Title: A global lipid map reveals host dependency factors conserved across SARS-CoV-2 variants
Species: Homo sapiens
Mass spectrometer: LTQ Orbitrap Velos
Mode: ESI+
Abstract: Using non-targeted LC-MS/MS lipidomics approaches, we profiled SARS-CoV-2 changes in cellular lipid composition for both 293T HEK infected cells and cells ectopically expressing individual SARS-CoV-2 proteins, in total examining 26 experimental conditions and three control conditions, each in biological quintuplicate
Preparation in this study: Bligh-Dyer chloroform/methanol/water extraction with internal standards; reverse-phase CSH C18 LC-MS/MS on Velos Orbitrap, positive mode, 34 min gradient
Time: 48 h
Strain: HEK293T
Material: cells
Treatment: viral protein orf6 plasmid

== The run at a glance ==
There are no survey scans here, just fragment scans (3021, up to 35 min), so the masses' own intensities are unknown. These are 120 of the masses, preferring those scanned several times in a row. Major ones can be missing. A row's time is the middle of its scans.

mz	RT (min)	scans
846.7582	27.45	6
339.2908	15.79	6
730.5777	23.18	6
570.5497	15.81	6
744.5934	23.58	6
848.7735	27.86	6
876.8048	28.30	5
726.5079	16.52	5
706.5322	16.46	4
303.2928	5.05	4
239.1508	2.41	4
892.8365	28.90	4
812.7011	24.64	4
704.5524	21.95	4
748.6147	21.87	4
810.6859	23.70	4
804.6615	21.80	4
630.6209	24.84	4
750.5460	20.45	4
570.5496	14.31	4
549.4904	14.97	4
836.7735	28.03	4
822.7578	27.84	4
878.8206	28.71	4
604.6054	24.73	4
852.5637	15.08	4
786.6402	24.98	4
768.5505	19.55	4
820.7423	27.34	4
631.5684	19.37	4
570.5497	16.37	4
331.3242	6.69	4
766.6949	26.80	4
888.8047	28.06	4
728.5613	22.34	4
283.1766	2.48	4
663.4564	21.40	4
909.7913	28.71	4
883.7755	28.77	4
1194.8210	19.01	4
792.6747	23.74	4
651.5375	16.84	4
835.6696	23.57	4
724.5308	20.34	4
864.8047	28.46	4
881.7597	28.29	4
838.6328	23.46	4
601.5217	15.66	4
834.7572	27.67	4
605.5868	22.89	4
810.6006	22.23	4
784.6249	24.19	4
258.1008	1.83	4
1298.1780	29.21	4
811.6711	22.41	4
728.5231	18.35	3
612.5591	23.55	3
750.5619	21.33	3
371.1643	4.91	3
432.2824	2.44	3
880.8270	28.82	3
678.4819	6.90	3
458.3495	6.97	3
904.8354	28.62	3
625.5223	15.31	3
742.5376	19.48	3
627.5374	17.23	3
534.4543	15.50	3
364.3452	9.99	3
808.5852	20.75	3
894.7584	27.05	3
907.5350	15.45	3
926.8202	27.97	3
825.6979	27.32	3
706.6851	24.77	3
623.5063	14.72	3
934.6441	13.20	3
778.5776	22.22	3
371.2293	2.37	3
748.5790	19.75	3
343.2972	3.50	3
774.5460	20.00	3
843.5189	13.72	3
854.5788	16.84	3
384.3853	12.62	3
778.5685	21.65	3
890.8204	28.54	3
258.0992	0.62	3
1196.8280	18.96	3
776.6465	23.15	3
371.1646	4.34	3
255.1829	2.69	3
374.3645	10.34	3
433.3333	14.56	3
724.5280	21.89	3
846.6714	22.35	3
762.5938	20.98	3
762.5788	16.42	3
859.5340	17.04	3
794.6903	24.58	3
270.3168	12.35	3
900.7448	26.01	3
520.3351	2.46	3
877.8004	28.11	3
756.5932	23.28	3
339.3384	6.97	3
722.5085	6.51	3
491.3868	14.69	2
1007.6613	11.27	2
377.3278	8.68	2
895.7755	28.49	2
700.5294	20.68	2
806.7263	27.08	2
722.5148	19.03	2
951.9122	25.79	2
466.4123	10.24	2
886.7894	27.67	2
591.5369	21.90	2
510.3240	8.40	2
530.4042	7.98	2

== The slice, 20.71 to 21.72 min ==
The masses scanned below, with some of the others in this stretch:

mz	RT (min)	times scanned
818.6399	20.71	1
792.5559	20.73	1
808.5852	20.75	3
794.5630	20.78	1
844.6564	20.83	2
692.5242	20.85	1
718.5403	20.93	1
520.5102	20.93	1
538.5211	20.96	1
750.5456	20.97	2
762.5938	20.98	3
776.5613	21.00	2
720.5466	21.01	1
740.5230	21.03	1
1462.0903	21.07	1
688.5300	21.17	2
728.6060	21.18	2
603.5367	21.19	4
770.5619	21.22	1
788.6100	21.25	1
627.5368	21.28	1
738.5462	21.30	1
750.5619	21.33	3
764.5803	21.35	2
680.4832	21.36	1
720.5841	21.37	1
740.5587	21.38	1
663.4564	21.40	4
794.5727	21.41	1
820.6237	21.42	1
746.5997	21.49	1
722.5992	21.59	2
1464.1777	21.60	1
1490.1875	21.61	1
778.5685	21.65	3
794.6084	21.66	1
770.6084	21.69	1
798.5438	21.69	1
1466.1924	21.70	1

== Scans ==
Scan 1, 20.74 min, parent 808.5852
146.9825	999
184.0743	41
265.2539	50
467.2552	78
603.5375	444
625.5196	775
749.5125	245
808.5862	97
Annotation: Ion C44H84NNaO8P+, likely [M+Na]+ of C44H84NO8P; structure open. Class: Glycerophospholipids.
Fragment ions: 808.5862 = precursor; 749.5125 = C41H75NaO8P+; 603.5375 = C39H71O4+; 467.2552 = C23H41NaO6P+; 265.2539 = C18H33O+; 146.9825 = C2H5NaO4P+

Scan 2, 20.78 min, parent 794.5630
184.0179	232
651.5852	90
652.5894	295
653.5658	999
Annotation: Ion formula probably C45H79NO8P+. The selected precursor is its M+2 isotope peak.

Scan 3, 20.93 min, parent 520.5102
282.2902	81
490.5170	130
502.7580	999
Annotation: Ion formula probably C34H66NO2+. Much of the strong signal is not assigned to this ion.

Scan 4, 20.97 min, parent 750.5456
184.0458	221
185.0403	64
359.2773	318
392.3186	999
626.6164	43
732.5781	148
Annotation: Probably PE 38:4, C43H78NO8P, as [M+H-H2O]+. A better scan would help confirm this.
Fragment ions: 392.3186 = C24H42NO3+

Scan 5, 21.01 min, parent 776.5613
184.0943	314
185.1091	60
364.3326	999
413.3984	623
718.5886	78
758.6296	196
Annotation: The ion is C45H79NO7P+. A better scan would help confirm this.

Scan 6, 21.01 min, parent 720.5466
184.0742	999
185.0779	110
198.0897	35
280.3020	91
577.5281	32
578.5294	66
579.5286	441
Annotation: Ion formula probably C39H77NO8P+. The selected precursor is its M+2 isotope peak.

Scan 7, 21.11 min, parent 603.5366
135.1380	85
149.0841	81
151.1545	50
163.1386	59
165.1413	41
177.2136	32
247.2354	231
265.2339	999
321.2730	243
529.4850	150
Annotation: Ion formula probably C39H71O4+. Much of the strong signal is not assigned to this ion.

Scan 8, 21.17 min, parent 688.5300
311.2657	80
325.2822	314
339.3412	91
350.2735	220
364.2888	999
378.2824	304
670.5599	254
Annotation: Ion formula probably C38H75NO7P+.

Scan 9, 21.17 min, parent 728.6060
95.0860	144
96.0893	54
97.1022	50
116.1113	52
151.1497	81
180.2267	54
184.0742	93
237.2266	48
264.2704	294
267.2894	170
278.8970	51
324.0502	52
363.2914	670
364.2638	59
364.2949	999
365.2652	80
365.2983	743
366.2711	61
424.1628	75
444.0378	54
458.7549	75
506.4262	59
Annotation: Ion formula probably C42H82NO8+.

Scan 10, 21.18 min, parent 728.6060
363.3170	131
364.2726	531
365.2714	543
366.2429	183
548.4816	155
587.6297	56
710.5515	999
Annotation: Ion formula probably C42H82NO8+. A better scan would help confirm this.

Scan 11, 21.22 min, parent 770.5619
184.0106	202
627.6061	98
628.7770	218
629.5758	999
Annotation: Ion formula probably C43H79NO8P+. The selected precursor is its M+2 isotope peak.

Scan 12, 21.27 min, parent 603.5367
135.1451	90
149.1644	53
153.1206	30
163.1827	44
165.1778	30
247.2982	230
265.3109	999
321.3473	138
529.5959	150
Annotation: Ion formula probably C39H71O4+. Much of the strong signal is not assigned to this ion.

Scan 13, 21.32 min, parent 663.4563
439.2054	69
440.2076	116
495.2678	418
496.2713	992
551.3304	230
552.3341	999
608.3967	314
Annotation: [M+H]+ of C42H63O4P, probably Tris(2,4-di-tert-butylphenyl)phosphate, CC(C)(C)c1ccc(OP(=O)(Oc2ccc(C(C)(C)C)cc2C(C)(C)C)Oc2ccc(C(C)(C)C)cc2C(C)(C)C)c(C(C)(C)C)c1.

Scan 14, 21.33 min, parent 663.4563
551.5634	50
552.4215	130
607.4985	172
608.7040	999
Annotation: The ion is C42H64O4P+. A better scan would help confirm this. Much of the strong signal is not assigned to this ion.

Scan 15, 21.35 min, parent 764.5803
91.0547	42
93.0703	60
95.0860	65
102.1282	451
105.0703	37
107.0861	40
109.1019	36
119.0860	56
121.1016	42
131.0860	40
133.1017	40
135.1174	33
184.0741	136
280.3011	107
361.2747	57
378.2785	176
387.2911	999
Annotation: Small ions: 119.0860 C9H11+, 102.1282 C6H16N+, 95.0860 C7H11+, 93.0703 C7H9+.

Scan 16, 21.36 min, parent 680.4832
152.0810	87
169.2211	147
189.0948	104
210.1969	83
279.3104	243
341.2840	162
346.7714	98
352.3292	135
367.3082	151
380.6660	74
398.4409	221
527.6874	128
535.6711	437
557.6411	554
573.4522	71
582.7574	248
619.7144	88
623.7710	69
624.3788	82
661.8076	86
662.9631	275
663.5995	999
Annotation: The ion is C42H67NO4P+. Another ion of the same compound would help confirm this. Much of the strong signal is not assigned to this ion.

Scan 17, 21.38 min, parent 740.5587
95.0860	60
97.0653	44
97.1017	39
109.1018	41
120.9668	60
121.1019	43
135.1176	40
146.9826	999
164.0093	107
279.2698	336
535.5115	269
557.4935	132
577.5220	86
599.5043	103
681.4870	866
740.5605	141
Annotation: Ion C40H80NNaO7P+, likely [M+Na]+ of C40H80NO7P; structure open. Class: Glycerophospholipids.
Fragment ions: 740.5605 = precursor; 681.4870 = C37H71NaO7P+; 577.5220 = C37H69O4+; 557.4935 = C35H66NaO3+; 535.5115 = C35H67O3+; 279.2698 = C19H35O+; 164.0093 = C2H8NNaO4P+; 146.9826 = C2H5NaO4P+; 121.1019 = C9H13+; 109.1018 = C8H13+; 97.0653 = C6H9O+; 95.0860 = C7H11+

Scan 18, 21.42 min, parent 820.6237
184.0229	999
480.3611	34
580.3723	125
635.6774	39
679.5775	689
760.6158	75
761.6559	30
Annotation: Ion formula probably C48H87NO7P+. A better scan would help confirm this.

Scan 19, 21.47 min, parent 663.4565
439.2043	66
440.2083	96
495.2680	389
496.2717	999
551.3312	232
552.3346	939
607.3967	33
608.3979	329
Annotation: [M+H]+ of C42H63O4P, probably Tris(2,4-di-tert-butylphenyl)phosphate, CC(C)(C)c1ccc(OP(=O)(Oc2ccc(C(C)(C)C)cc2C(C)(C)C)Oc2ccc(C(C)(C)C)cc2C(C)(C)C)c(C(C)(C)C)c1.

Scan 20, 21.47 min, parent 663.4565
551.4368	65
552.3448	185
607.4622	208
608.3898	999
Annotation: The ion is C42H64O4P+. A better scan would help confirm this. Much of the strong signal is not assigned to this ion.

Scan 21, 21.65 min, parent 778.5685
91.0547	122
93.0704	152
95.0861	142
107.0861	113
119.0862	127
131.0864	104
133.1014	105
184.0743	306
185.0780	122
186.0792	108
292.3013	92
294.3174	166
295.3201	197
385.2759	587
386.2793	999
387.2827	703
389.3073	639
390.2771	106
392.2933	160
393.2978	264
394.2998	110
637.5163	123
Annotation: Small ions: 133.1014 C10H13+, 131.0864 C10H11+, 119.0862 C9H11+, 107.0861 C8H11+, 95.0861 C7H11+, 93.0704 C7H9+, 91.0547 C7H7+.

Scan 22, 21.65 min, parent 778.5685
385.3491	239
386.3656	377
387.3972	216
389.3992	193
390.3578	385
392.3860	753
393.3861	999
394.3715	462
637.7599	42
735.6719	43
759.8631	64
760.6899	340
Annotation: Ion formula probably C45H79NO7P+. The selected precursor is its M+2 isotope peak.

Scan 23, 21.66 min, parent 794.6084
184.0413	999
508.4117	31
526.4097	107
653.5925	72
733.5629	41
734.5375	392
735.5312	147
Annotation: Ion formula probably C46H85NO7P+. A better scan would help confirm this. Much of the strong signal is not assigned to this ion.

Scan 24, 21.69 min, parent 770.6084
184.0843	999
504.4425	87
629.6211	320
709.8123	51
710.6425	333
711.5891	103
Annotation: Ion formula probably C44H85NO7P+. A better scan would help confirm this.

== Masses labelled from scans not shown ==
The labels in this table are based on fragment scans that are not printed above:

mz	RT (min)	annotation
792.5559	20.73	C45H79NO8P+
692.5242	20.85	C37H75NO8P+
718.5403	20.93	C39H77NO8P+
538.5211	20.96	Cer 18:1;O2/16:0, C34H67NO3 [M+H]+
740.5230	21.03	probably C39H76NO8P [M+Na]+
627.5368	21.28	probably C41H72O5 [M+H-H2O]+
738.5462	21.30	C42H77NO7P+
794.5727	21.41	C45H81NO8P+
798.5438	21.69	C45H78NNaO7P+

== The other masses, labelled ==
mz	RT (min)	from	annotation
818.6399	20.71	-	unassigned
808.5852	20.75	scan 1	probably C44H84NO8P [M+Na]+
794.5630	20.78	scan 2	perhaps an isotope peak of C45H79NO8P+
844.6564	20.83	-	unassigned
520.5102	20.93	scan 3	tentatively C34H66NO2+ (the spectrum may be mixed)
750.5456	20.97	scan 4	likely PE 38:4, C43H78NO8P [M+H-H2O]+
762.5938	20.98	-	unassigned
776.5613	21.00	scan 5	probably C45H79NO7P+
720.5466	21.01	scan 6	perhaps an isotope peak of C39H77NO8P+
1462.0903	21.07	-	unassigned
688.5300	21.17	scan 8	tentatively C38H75NO7P+
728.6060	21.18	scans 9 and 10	tentatively C42H82NO8+
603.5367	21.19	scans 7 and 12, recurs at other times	tentatively C39H71O4+ (the spectrum may be mixed) (perhaps background, or a peak's tail)
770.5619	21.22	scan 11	perhaps an isotope peak of C43H79NO8P+
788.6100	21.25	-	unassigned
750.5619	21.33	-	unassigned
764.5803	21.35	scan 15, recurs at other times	unassigned (perhaps background, or a peak's tail)
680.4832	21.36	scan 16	probably C42H67NO4P+ (the spectrum may be mixed)
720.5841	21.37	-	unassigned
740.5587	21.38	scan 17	probably C40H80NO7P [M+Na]+
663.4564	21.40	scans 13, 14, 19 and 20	likely Tris(2,4-di-tert-butylphenyl)phosphate, C42H63O4P [M+H]+, usually a lab contaminant
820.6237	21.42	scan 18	tentatively C48H87NO7P+
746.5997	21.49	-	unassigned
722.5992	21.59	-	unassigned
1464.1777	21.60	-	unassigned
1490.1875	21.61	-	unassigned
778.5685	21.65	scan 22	perhaps an isotope peak of C45H79NO7P+
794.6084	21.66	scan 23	tentatively C46H85NO7P+ (the spectrum may be mixed)
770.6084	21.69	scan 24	tentatively C44H85NO7P+
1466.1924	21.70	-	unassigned